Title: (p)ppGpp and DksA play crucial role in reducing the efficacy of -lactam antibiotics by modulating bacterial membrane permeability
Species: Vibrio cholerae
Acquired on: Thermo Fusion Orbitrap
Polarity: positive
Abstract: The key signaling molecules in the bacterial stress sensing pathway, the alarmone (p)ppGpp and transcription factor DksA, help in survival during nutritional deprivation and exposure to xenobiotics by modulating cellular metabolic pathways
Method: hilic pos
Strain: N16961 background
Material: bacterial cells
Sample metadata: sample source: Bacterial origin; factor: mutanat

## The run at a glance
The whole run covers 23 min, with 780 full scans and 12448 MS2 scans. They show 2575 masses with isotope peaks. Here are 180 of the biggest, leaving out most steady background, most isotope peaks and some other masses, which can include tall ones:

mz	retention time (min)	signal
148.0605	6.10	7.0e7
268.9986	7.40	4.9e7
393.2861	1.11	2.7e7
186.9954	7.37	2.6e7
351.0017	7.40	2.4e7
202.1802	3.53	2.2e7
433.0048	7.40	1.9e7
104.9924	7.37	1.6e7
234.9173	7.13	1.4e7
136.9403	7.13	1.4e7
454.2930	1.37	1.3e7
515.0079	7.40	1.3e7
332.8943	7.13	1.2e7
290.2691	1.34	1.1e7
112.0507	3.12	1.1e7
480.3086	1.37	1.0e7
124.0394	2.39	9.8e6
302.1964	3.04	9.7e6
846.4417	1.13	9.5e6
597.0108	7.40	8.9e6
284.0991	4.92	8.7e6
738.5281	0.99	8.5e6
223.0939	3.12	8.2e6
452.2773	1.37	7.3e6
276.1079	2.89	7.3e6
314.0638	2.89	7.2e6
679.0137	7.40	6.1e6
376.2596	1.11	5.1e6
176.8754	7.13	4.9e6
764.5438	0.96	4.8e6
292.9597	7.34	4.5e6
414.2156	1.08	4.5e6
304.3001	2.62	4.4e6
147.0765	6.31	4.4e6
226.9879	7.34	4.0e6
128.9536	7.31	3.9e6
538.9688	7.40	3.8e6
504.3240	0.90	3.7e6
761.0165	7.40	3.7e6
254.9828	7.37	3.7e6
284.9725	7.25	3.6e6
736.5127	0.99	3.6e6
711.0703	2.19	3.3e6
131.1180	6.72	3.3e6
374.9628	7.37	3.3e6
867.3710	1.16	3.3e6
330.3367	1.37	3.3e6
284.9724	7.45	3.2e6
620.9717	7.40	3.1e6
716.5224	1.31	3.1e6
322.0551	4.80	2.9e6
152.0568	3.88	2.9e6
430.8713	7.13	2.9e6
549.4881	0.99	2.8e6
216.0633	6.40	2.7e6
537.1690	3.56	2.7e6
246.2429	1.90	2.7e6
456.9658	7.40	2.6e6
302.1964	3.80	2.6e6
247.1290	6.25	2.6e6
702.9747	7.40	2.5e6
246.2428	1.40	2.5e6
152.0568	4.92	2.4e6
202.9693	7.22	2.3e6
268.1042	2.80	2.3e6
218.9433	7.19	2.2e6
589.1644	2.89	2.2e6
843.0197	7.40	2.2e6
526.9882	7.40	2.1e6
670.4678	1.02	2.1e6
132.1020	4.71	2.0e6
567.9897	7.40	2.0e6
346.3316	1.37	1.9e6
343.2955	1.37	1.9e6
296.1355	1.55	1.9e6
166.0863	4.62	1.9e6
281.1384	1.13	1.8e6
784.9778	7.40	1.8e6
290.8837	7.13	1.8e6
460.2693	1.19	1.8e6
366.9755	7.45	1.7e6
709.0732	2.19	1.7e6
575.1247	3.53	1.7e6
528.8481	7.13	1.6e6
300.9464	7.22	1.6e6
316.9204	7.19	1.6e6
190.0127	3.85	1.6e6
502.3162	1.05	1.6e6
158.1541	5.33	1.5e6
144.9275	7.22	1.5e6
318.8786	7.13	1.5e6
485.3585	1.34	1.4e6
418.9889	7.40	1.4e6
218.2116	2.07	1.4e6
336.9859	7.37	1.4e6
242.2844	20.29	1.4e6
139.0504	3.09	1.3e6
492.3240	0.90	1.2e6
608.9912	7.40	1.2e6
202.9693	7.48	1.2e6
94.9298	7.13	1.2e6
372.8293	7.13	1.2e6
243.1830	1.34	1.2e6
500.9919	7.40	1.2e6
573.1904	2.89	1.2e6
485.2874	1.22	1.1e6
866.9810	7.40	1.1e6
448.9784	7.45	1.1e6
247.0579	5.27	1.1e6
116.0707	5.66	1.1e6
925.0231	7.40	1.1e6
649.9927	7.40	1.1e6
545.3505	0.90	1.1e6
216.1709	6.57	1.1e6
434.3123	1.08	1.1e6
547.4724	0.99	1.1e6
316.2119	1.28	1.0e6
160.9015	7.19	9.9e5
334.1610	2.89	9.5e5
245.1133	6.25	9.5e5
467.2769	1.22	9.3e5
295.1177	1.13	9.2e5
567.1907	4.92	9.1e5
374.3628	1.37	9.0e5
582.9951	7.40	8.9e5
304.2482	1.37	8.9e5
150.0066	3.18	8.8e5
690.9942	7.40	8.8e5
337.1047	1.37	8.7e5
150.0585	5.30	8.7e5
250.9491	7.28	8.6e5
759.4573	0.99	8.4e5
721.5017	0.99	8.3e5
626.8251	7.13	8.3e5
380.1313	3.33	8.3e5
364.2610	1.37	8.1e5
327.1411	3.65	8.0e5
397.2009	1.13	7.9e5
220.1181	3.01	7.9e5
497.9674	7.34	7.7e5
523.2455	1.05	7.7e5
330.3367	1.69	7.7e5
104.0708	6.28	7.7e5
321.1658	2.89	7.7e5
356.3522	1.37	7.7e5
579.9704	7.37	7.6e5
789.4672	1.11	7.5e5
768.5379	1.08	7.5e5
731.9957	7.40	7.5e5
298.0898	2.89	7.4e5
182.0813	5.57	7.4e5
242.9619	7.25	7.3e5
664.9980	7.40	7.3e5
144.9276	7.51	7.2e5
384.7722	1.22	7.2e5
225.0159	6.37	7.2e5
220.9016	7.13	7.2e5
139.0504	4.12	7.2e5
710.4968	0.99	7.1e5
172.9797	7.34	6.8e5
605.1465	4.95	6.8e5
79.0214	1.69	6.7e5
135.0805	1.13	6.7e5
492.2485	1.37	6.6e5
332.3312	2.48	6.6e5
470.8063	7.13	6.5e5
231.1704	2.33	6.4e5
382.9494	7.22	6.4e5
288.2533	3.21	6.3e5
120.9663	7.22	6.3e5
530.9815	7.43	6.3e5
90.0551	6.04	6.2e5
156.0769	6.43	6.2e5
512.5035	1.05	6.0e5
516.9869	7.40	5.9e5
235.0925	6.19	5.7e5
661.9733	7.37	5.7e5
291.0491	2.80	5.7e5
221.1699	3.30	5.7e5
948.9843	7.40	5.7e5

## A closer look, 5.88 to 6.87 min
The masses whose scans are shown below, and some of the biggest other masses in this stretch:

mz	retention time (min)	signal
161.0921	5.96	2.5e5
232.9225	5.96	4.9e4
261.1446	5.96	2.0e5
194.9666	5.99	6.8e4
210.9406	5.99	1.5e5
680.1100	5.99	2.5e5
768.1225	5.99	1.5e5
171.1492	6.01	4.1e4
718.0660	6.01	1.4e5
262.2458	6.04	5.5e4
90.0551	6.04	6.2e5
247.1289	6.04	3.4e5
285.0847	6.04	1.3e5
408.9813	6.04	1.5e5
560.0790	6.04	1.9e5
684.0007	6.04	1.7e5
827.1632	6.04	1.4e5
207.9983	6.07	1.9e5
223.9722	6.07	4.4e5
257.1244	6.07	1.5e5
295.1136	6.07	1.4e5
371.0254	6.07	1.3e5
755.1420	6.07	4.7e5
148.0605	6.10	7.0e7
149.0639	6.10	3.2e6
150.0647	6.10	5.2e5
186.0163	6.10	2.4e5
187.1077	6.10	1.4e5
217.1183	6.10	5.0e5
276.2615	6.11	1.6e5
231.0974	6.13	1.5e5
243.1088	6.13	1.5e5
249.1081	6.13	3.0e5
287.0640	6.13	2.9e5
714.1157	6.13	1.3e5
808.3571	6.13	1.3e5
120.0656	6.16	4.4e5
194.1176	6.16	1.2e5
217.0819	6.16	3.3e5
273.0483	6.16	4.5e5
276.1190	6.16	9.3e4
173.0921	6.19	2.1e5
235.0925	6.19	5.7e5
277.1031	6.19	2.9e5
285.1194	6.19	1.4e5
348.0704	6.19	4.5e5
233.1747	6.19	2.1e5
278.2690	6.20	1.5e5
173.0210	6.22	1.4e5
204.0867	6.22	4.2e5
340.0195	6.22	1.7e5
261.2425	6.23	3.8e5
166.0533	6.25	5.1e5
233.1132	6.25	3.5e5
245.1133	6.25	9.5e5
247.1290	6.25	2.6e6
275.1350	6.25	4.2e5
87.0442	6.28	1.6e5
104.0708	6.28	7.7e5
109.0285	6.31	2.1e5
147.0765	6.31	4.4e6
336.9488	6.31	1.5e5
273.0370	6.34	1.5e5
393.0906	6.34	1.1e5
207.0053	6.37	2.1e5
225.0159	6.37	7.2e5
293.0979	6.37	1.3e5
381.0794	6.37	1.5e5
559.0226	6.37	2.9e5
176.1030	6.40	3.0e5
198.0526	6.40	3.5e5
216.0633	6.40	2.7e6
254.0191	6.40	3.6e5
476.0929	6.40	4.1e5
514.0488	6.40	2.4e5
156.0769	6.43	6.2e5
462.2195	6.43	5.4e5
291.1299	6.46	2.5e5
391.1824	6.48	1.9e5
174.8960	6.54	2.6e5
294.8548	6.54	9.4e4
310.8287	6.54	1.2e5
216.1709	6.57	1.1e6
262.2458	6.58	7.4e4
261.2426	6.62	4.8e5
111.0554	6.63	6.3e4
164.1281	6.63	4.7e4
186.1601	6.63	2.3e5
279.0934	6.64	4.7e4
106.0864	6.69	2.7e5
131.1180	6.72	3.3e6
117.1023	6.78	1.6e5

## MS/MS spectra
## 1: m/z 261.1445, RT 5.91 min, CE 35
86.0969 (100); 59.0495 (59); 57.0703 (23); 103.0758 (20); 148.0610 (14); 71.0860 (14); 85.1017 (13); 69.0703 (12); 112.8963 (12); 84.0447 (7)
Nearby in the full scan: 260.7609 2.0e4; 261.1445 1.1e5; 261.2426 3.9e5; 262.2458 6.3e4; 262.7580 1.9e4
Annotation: Likely formula C11H20N2O5 ([M+H]+, ion C11H21N2O5+). The spectrum may be mixed.
Ranked candidates for C11H20N2O5 [M+H]+:
  15% Isoleucylglutamate, CCC(C)C(N)C(=O)NC(CCC(=O)O)C(=O)O
  14% Leu-Glu, CC(C)CC(N)C(=O)NC(CCC(=O)O)C(=O)O
  71% none of these
Assigned peaks:
  148.0610: C5H10NO4+
  103.0758: C5H11O2+
  86.0969: C5H12N+
  85.1017: C6H13+
  84.0447: C4H6NO+
  71.0860: C5H11+
  69.0703: C5H9+
  59.0495: C3H7O+
  57.0703: C4H9+

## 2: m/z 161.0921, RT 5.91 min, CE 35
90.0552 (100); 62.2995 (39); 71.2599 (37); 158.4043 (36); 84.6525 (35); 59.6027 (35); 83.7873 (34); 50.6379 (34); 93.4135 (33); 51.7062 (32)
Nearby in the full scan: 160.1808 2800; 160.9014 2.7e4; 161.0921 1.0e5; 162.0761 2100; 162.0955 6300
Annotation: The ion is C6H13N2O3+. A better scan would help confirm this. Some main peaks are unassigned, so the spectrum may be mixed.

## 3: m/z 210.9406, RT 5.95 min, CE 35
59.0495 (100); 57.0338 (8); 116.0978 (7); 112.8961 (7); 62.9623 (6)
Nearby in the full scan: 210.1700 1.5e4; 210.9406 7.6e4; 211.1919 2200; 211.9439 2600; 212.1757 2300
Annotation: Unknown.

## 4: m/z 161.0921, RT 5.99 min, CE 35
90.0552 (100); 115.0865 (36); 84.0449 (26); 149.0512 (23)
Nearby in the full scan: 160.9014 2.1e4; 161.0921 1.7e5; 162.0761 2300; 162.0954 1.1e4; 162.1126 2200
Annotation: [M+H]+ of C6H12N2O3; a weak lead is alanyl-L-alanine, CC(N)C(=O)NC(C)C(=O)O or something close to it. Likely class: Carboxylic acids and derivatives.
Assigned peaks:
  115.0865: C5H11N2O+
  90.0552: C3H8NO2+
  84.0449: C4H6NO+

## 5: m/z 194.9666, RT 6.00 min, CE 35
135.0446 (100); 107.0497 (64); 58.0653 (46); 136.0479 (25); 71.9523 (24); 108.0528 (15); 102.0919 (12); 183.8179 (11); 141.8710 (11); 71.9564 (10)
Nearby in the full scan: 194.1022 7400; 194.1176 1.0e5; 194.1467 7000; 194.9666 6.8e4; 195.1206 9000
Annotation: No confident match or formula.

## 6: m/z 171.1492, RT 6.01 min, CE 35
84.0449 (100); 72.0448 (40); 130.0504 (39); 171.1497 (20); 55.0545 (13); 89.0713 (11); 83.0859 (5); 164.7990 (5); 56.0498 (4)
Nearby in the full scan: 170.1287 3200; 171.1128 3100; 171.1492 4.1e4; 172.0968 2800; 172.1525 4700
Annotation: [M+H]+ of C9H18N2O; best candidate, uncertain: 3-Cyclohexyl-1,1-dimethylurea, CN(C)C(=O)NC1CCCCC1.
Ranked candidates for C9H18N2O [M+H]+:
  51% 3-Cyclohexyl-1,1-dimethylurea, CN(C)C(=O)NC1CCCCC1
  49% none of these
Assigned peaks:
  171.1497: precursor
  89.0713: C3H9N2O+
  84.0449: C4H6NO+
  83.0859: C6H11+
  72.0448: C3H6NO+
  56.0498: C3H6N+
  55.0545: C4H7+

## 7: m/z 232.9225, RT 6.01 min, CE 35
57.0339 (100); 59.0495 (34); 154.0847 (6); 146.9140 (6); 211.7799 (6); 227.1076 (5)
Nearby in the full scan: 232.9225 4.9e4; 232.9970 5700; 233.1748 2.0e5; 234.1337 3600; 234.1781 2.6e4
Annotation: Unknown. The spectrum may be mixed.

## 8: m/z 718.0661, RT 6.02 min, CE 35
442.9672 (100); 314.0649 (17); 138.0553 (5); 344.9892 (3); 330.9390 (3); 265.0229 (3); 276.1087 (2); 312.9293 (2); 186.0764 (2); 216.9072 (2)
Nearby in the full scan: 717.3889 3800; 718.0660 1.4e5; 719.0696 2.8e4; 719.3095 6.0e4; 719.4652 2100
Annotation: Likely formula C20H31N3O19P2 ([M+K]+, ion C20H31KN3O19P2+). Likely class: Pyrimidine nucleotides.
Ranked candidates for C20H31N3O19P2 [M+K]+:
  22% UDP-N-acetylmuramic acid, CC(=O)NC1C(OP(=O)(O)OP(=O)(O)OCC2OC(n3ccc(=O)[nH]c3=O)C(O)C2O)OC(CO)C(O)C1OC(C)C(=O)O
  78% none of these
Assigned peaks:
  138.0553: C7H8NO2+

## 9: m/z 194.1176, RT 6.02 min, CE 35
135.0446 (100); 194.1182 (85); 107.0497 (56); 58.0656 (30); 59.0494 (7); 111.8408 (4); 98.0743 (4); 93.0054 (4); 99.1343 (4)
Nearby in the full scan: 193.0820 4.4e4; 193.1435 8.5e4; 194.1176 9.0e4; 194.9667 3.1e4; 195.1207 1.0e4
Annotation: Likely formula C11H16NO2 ([M]+, ion C11H16NO2+).
Ranked candidates for C11H16NO2 [M]+:
  56% (4-carboxyphenyl)methyl-trimethylazanium, C[N+](C)(C)Cc1ccc(C(=O)O)cc1
  6% (3-carboxyphenyl)methyl-trimethylazanium, C[N+](C)(C)Cc1cccc(C(=O)O)c1
  38% none of these
Assigned peaks:
  194.1182: precursor
  135.0446: C8H7O2+
  107.0497: C7H7O+
  59.0494: C3H7O+
  58.0656: C3H8N+

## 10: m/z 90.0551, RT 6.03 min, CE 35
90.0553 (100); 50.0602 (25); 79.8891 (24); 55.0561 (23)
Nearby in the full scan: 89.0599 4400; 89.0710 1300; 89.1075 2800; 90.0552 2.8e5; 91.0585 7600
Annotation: The ion is C3H8NO2+.

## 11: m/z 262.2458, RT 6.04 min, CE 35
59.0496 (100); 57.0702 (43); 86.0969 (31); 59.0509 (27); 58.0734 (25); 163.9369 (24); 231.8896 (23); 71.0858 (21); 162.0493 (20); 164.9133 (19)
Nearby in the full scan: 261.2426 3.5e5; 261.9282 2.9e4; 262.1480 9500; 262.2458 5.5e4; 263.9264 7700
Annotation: No confident match or formula.

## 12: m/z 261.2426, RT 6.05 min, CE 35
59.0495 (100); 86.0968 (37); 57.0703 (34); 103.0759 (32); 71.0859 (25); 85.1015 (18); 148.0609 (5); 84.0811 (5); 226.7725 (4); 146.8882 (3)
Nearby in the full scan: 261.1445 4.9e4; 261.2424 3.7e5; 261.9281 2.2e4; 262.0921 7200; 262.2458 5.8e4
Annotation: Not annotated.

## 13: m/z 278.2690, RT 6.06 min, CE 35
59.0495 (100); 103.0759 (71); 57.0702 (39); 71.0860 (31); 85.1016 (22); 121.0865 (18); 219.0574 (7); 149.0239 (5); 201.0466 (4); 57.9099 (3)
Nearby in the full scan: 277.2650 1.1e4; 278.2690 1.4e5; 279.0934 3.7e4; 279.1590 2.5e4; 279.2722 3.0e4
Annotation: [M+NH4]+ of C15H32O3; a weak lead is 1-[2-(2-methoxyethoxy)ethoxy]decane, CCCCCCCCCCOCCOCCOC or something close to it. Likely class: Organooxygen compounds.
Assigned peaks:
  121.0865: C5H13O3+
  103.0759: C5H11O2+
  85.1016: C6H13+
  71.0860: C5H11+
  59.0495: C3H7O+
  57.0702: C4H9+

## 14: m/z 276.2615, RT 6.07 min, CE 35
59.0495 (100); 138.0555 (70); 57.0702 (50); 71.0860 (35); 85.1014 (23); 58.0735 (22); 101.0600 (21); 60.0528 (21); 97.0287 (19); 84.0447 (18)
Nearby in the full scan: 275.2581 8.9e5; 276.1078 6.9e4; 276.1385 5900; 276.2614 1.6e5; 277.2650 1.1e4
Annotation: The ion is C16H35O3+. The selected precursor is its M+1 isotope peak.

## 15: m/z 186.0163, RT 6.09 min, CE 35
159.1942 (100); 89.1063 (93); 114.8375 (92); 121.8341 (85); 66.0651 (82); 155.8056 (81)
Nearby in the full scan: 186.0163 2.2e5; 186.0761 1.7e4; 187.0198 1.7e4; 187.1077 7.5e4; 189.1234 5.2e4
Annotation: The ion is C5H9KNO4+. Another ion of the same compound would help confirm this. Some main peaks are unassigned, so the spectrum may be mixed.

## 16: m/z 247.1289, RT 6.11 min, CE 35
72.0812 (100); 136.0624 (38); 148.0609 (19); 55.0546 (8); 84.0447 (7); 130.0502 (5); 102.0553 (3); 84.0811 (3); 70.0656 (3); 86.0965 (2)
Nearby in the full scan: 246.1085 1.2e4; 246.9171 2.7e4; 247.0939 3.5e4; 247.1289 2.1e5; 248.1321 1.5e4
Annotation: [M+H]+ of C10H18N2O5; probably Val-Glu, CC(C)C(N)C(=O)NC(CCC(=O)O)C(=O)O or a near isomer. Likely class: Carboxylic acids and derivatives.
Assigned peaks:
  148.0609: C5H10NO4+
  130.0502: C5H8NO3+
  84.0447: C4H6NO+
  72.0812: C4H10N+
  55.0546: C4H7+

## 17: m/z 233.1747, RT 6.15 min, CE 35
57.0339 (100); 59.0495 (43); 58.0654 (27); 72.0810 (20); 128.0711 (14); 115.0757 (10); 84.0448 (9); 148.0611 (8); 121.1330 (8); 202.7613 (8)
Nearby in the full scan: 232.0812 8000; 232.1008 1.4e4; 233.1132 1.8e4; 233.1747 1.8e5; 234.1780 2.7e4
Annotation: The ion is C12H25O4+. A better scan would help confirm this.
Ranked candidates:
  6% 3-[3-(3-prop-2-enoxypropoxy)propoxy]propan-1-ol, C=CCOCCCOCCCOCCCO as [M+H]+
  6% Tetrapropylene glycol, CC(O)COC(C)COC(C)COC(C)CO as [M+H-H2O]+
  4% CC=COC(C)COCC(C)OCC(C)O as [M+H]+ (in silico)
  84% none of these
Assigned peaks:
  115.0757: C6H11O2+
  59.0495: C3H7O+
  57.0339: C3H5O+

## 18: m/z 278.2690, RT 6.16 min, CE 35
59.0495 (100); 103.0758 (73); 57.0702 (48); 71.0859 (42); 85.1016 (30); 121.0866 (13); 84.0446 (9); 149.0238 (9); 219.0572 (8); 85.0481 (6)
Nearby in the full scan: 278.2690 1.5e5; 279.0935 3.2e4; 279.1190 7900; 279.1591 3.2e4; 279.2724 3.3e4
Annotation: [M+NH4]+ of C15H32O3; a weak lead is 1-[2-(2-methoxyethoxy)ethoxy]decane, CCCCCCCCCCOCCOCCOC or something close to it. Likely class: Organooxygen compounds.
Assigned peaks:
  121.0866: C5H13O3+
  103.0758: C5H11O2+
  85.1016: C6H13+
  71.0859: C5H11+
  59.0495: C3H7O+
  57.0702: C4H9+

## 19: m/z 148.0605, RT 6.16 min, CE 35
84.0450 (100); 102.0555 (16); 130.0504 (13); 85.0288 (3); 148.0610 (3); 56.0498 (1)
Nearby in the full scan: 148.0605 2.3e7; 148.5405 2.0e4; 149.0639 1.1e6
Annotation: Elutes with scan 15, and the two masses fit one molecule, C5H9NO4, as [M+K]+ there and [M+H]+ here. Level 2: glutamic acid | C5H9NO4 | [M+H]+ | C(N)(CCC(=O)O)C(=O)O.
Assigned peaks:
  148.0610: precursor
  130.0504: C5H8NO3+
  102.0555: C4H8NO2+
  85.0288: C4H5O2+
  84.0450: C4H6NO+
  56.0498: C3H6N+

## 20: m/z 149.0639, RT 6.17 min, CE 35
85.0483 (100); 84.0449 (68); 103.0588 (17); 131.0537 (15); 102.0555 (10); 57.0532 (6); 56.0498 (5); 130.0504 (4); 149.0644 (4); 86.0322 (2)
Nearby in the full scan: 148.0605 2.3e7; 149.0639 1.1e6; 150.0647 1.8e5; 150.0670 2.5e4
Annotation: The ion is C5H10NO4+. The selected precursor is its M+1 isotope peak.

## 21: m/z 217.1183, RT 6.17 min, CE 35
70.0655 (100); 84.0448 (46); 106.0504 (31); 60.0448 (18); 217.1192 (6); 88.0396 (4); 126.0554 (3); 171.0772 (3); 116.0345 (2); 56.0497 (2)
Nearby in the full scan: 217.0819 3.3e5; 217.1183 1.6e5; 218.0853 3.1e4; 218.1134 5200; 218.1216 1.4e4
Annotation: [M+H]+ of C9H16N2O4; a weak lead is prolylthreonine, CC(O)C(NC(=O)C1CCCN1)C(=O)O or something close to it. Likely class: Carboxylic acids and derivatives. The spectrum may be mixed.
Assigned peaks:
  217.1192: precursor
  106.0504: C3H8NO3+
  84.0448: C4H6NO+
  70.0655: C4H8N+
  60.0448: C2H6NO+

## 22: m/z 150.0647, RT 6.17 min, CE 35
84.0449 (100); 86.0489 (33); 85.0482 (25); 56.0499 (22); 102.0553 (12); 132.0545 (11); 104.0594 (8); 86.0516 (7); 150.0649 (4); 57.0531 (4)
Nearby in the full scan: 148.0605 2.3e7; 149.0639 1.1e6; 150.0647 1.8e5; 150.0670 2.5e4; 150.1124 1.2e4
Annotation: Losses from the precursor: H2O to 132.0545, CH2O2 + H2O to 86.0489.

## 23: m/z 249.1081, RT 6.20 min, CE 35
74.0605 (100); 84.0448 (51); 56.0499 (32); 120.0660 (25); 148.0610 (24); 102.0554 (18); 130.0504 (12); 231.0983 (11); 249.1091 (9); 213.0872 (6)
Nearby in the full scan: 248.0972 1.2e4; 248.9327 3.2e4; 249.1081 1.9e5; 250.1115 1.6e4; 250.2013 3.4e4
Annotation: [M+H]+ of C9H16N2O6; probably Thr-Glu, CC(O)C(N)C(=O)NC(CCC(=O)O)C(=O)O or a near isomer. Likely class: Carboxylic acids and derivatives.
Assigned peaks:
  249.1091: precursor
  231.0983: C9H15N2O5+
  213.0872: C9H13N2O4+
  148.0610: C5H10NO4+
  130.0504: C5H8NO3+
  120.0660: C4H10NO3+
  102.0554: C4H8NO2+
  84.0448: C4H6NO+
  74.0605: C3H8NO+
  56.0499: C3H6N+

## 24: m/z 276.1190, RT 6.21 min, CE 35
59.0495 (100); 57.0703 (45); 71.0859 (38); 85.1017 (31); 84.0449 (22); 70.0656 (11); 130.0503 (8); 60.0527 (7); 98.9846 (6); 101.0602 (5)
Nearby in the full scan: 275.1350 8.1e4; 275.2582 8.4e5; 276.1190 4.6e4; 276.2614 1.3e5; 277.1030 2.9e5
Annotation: [M+CH3CN+H]+ of C8H14N2O6; a weak lead is H-glu-ser-oh, NC(CCC(=O)O)C(=O)NC(CO)C(=O)O or something close to it. Likely class: Carboxylic acids and derivatives. Another ion of the same compound would help confirm this. The spectrum may be mixed.
Assigned peaks:
  130.0503: C5H8NO3+
  101.0602: C5H9O2+
  85.1017: C6H13+
  84.0449: C4H6NO+
  71.0859: C5H11+
  70.0656: C4H8N+
  59.0495: C3H7O+
  57.0703: C4H9+

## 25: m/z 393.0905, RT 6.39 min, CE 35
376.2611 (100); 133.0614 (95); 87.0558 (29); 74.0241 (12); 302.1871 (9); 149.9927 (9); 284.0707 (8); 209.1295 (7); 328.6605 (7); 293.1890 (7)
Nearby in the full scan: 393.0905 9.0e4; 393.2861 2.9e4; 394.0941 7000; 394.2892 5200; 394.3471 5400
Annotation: No annotation.

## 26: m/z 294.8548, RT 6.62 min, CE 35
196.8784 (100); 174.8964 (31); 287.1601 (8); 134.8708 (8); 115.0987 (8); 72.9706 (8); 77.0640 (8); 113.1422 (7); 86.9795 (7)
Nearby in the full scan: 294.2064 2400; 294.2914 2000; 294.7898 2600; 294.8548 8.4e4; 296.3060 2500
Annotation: Likely inorganic or metal-containing ion.

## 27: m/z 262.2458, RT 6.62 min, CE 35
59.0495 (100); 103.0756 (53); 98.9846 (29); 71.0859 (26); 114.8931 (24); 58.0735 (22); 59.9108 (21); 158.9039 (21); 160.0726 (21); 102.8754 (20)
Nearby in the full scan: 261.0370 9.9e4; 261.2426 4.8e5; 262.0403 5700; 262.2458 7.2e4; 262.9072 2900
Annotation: [M+H]+ of C15H32O3; a weak lead is 1-[2-(2-methoxyethoxy)ethoxy]decane, CCCCCCCCCCOCCOCCOC or something close to it. Likely class: Organooxygen compounds. The selected precursor is its M+1 isotope peak.

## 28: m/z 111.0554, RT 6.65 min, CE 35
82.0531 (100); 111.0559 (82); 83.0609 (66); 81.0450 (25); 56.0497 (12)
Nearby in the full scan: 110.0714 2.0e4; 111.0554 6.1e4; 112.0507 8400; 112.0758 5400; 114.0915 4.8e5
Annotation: Likely Imidazole-4-acetaldehyde, O=CCc1c[nH]cn1 (C5H6N2O, [M+H]+). Likely class: Azoles.
Ranked candidates for C5H6N2O [M+H]+:
  82% Imidazole-4-acetaldehyde, O=CCc1c[nH]cn1
  18% none of these
Assigned peaks:
  111.0559: precursor
  83.0609: C4H7N2+
  81.0450: C4H5N2+
  56.0497: C3H6N+

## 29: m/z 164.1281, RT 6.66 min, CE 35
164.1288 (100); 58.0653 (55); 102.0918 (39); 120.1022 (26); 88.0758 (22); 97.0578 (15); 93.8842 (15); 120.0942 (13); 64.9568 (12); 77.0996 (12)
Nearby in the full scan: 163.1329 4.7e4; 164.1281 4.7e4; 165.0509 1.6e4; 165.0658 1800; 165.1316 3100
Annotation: Likely tris(2-hydroxyethyl)-methylazanium, C[N+](CCO)(CCO)CCO (C7H18NO3, [M]+).
Ranked candidates for C7H18NO3 [M]+:
  72% tris(2-hydroxyethyl)-methylazanium, C[N+](CCO)(CCO)CCO
  28% none of these
Assigned peaks:
  164.1288: precursor
  120.1022: C5H14NO2+
  102.0918: C5H12NO+
  88.0758: C4H10NO+
  58.0653: C3H8N+

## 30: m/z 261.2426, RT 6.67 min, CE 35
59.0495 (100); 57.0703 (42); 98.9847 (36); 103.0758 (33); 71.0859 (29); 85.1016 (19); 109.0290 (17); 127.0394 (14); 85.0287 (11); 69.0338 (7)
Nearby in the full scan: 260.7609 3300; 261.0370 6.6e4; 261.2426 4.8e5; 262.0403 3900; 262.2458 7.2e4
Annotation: [M+H]+ of C15H32O3; a weak lead is 1-[2-(2-methoxyethoxy)ethoxy]decane, CCCCCCCCCCOCCOCCOC or something close to it. Likely class: Organooxygen compounds.
Assigned peaks:
  103.0758: C5H11O2+
  85.1016: C6H13+
  71.0859: C5H11+
  69.0338: C4H5O+
  59.0495: C3H7O+
  57.0703: C4H9+

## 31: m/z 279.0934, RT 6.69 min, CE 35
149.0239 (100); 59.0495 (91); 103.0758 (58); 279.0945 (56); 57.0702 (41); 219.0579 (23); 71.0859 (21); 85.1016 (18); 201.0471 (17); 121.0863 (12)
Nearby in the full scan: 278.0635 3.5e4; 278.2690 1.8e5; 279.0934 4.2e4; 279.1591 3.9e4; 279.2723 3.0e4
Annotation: Ion formula probably C18H16OP+. The spectrum may be mixed.

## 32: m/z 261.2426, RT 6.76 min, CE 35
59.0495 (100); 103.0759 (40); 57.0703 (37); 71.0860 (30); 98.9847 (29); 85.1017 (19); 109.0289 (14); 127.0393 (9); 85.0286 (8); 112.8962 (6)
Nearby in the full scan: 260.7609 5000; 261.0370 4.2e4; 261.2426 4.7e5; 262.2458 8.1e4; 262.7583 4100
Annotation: [M+H]+ of C15H32O3; a weak lead is 1-[2-(2-methoxyethoxy)ethoxy]decane, CCCCCCCCCCOCCOCCOC or something close to it.
Assigned peaks:
  103.0759: C5H11O2+
  85.1017: C6H13+
  71.0860: C5H11+
  59.0495: C3H7O+
  57.0703: C4H9+

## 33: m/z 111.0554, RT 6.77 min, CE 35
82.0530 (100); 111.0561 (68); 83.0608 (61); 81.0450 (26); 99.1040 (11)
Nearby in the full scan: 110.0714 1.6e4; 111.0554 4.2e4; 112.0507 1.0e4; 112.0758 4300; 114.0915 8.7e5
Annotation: Likely Imidazole-4-acetaldehyde, O=CCc1c[nH]cn1 (C5H6N2O, [M+H]+). Likely class: Azoles.
Ranked candidates for C5H6N2O [M+H]+:
  82% Imidazole-4-acetaldehyde, O=CCc1c[nH]cn1
  18% none of these
Assigned peaks:
  111.0561: precursor
  83.0608: C4H7N2+
  81.0450: C4H5N2+

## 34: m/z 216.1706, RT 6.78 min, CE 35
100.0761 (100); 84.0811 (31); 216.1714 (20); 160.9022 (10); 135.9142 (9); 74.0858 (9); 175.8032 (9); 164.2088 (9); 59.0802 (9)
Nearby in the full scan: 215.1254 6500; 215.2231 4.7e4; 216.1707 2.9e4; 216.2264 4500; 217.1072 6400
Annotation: The ion is C10H22N3O2+. A better scan would help confirm this.
Assigned peaks:
  216.1714: precursor
  100.0761: C5H10NO+
  84.0811: C5H10N+

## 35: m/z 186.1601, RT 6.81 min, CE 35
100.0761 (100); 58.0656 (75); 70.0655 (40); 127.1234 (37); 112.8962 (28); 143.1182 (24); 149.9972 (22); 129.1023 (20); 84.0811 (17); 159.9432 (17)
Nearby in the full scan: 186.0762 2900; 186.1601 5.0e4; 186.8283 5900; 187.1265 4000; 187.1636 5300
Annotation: Likely formula C9H19N3O ([M+H]+, ion C9H20N3O+).
Assigned peaks:
  143.1182: C7H15N2O+
  129.1023: C6H13N2O+
  127.1234: C7H15N2+
  100.0761: C5H10NO+
  84.0811: C5H10N+
  70.0655: C4H8N+
  58.0656: C3H8N+

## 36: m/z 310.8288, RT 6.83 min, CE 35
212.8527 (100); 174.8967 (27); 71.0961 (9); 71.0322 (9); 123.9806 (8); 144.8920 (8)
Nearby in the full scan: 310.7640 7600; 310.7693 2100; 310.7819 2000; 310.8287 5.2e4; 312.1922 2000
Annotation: Likely inorganic or metal-containing ion. A better scan would help confirm this.

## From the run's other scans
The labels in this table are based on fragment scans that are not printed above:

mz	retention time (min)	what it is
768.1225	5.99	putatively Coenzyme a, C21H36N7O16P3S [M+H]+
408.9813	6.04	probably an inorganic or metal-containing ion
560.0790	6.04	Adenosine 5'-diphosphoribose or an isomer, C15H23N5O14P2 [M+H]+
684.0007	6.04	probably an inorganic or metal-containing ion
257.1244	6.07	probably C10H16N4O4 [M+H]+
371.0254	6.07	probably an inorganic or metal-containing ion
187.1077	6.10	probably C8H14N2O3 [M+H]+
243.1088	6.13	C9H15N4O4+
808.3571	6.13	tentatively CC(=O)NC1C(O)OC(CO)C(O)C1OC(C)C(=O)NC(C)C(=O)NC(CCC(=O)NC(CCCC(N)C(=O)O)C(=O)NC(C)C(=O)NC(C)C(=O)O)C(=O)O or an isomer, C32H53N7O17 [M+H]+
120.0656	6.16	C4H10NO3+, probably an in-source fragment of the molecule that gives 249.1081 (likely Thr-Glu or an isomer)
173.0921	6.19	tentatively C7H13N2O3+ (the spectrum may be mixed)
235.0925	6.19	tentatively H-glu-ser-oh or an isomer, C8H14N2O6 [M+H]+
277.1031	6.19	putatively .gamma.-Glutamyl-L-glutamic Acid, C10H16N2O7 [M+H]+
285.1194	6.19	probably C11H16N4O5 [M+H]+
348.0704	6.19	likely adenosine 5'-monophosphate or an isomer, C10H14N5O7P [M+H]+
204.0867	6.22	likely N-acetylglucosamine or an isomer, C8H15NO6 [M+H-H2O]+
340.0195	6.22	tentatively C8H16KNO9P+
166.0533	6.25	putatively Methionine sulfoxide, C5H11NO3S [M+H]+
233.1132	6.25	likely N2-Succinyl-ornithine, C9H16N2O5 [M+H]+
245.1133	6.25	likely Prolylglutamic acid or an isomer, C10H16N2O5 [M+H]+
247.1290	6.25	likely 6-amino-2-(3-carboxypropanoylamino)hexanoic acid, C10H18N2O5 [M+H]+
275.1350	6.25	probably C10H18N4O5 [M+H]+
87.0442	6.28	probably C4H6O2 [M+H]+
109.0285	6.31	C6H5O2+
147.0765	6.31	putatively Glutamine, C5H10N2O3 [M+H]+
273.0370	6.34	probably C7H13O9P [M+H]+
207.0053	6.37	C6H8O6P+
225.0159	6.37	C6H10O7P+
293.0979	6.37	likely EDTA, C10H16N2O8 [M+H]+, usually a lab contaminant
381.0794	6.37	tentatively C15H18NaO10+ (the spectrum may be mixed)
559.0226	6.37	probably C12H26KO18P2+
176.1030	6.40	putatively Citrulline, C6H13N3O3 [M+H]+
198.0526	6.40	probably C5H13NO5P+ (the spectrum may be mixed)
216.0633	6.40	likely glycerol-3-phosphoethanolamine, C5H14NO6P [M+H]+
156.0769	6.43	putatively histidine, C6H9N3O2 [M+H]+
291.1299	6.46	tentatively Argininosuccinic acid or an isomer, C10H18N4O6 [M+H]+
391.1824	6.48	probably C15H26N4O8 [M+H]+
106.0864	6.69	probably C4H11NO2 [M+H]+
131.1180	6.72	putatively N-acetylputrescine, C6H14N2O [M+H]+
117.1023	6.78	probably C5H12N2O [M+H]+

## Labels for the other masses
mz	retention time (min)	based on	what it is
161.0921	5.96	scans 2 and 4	tentatively alanyl-L-alanine or an isomer, C6H12N2O3 [M+H]+
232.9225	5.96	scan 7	not assigned
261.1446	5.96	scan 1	probably C11H20N2O5 [M+H]+ (the spectrum may be mixed)
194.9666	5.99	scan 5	not assigned
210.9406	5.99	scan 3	not assigned
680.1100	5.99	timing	probably [M+H]+ of the molecule that gives 718.0660 (C20H31N3O19P2)
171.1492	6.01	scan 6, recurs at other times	tentatively 3-Cyclohexyl-1,1-dimethylurea, C9H18N2O [M+H]+ (perhaps background, or a peak's tail)
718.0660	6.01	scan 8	probably C20H31N3O19P2 [M+K]+
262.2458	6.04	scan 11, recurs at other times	not assigned (perhaps background, or a peak's tail)
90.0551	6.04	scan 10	probably C3H8NO2+
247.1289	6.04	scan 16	likely Val-Glu or an isomer, C10H18N2O5 [M+H]+
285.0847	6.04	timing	probably [M+K]+ of the molecule that gives 247.1289 (likely Val-Glu or an isomer)
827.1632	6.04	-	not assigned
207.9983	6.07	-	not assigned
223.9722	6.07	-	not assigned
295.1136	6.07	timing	probably [2M+H]+ of the molecule that gives 148.0605 (putatively glutamic acid)
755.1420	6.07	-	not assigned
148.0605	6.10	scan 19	putatively glutamic acid, C5H9NO4 [M+H]+
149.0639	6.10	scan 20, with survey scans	probably an isotope peak of 148.0605
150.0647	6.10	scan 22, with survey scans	probably an isotope peak of 148.0605
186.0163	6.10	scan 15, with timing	probably [M+K]+ of the molecule that gives 148.0605 (putatively glutamic acid)
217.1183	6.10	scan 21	tentatively prolylthreonine or an isomer, C9H16N2O4 [M+H]+ (the spectrum may be mixed)
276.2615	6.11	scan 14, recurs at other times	perhaps an isotope peak of C16H35O3+ (perhaps background, or a peak's tail)
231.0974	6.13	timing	probably [M+H-H2O]+ of the molecule that gives 249.1081 (likely Thr-Glu or an isomer)
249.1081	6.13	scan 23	likely Thr-Glu or an isomer, C9H16N2O6 [M+H]+
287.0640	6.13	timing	probably [M+K]+ of the molecule that gives 249.1081 (likely Thr-Glu or an isomer)
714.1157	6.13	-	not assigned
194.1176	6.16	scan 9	probably C11H16NO2 [M]+
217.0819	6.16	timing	probably [M+H-H2O]+ of the molecule that gives 235.0925 (tentatively H-glu-ser-oh or an isomer)
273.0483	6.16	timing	probably [M+K]+ of the molecule that gives 235.0925 (tentatively H-glu-ser-oh or an isomer)
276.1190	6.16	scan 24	tentatively H-glu-ser-oh or an isomer, C8H14N2O6 [M+CH3CN+H]+ (the spectrum may be mixed)
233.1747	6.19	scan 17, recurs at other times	probably C12H25O4+ (perhaps background, or a peak's tail)
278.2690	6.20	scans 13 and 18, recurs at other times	tentatively 1-[2-(2-methoxyethoxy)ethoxy]decane or an isomer, C15H32O3 [M+NH4]+, usually a lab contaminant (perhaps background, or a peak's tail)
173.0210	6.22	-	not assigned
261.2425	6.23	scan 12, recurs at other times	not assigned (perhaps background, or a peak's tail)
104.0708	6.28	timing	probably [M+NH4]+ of the molecule that gives 87.0442 (C4H6O2)
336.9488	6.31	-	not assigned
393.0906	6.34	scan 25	not assigned
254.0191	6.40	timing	probably [M+K]+ of the molecule that gives 216.0633 (likely glycerol-3-phosphoethanolamine)
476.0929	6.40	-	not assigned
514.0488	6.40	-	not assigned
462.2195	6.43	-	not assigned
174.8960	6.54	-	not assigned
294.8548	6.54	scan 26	probably an inorganic or metal-containing ion
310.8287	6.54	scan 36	probably an inorganic or metal-containing ion
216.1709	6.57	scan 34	probably C10H22N3O2+
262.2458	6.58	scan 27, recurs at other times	perhaps an isotope peak of C15H33O3+ (perhaps background, or a peak's tail)
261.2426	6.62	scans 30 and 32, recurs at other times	tentatively 1-[2-(2-methoxyethoxy)ethoxy]decane or an isomer, C15H32O3 [M+H]+, usually a lab contaminant (perhaps background, or a peak's tail)
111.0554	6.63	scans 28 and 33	likely Imidazole-4-acetaldehyde, C5H6N2O [M+H]+
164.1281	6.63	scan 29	likely tris(2-hydroxyethyl)-methylazanium, C7H18NO3 [M]+, usually a lab contaminant
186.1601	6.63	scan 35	probably C9H19N3O [M+H]+
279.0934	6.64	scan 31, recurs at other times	tentatively C18H16OP+ (the spectrum may be mixed) (perhaps background, or a peak's tail)

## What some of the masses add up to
- At 6.01 min, 2 masses probably come from one molecule, C20H31N3O19P2: 718.0660 [M+K]+ and 680.1100 [M+H]+.
- At 6.04 min, 2 masses probably come from one molecule, likely Val-Glu or an isomer (C10H18N2O5): 247.1289 [M+H]+ and 285.0847 [M+K]+.
- At 6.10 min, 3 masses probably come from one molecule, putatively glutamic acid (C5H9NO4): 148.0605 [M+H]+, 186.0163 [M+K]+ and 295.1136 [2M+H]+.
- At 6.13 min, 4 masses probably come from one molecule, likely Thr-Glu or an isomer (C9H16N2O6): 249.1081 [M+H]+, 287.0640 [M+K]+, 231.0974 [M+H-H2O]+ and 120.0656 fragment.
- At 6.19 min, 3 masses probably come from one molecule, tentatively H-glu-ser-oh or an isomer (C8H14N2O6): 235.0925 [M+H]+, 273.0483 [M+K]+ and 217.0819 [M+H-H2O]+.
- At 6.28 min, 2 masses probably come from one molecule, C4H6O2: 87.0442 [M+H]+ and 104.0708 [M+NH4]+.
- At 6.40 min, 2 masses probably come from one molecule, likely glycerol-3-phosphoethanolamine (C5H14NO6P): 216.0633 [M+H]+ and 254.0191 [M+K]+.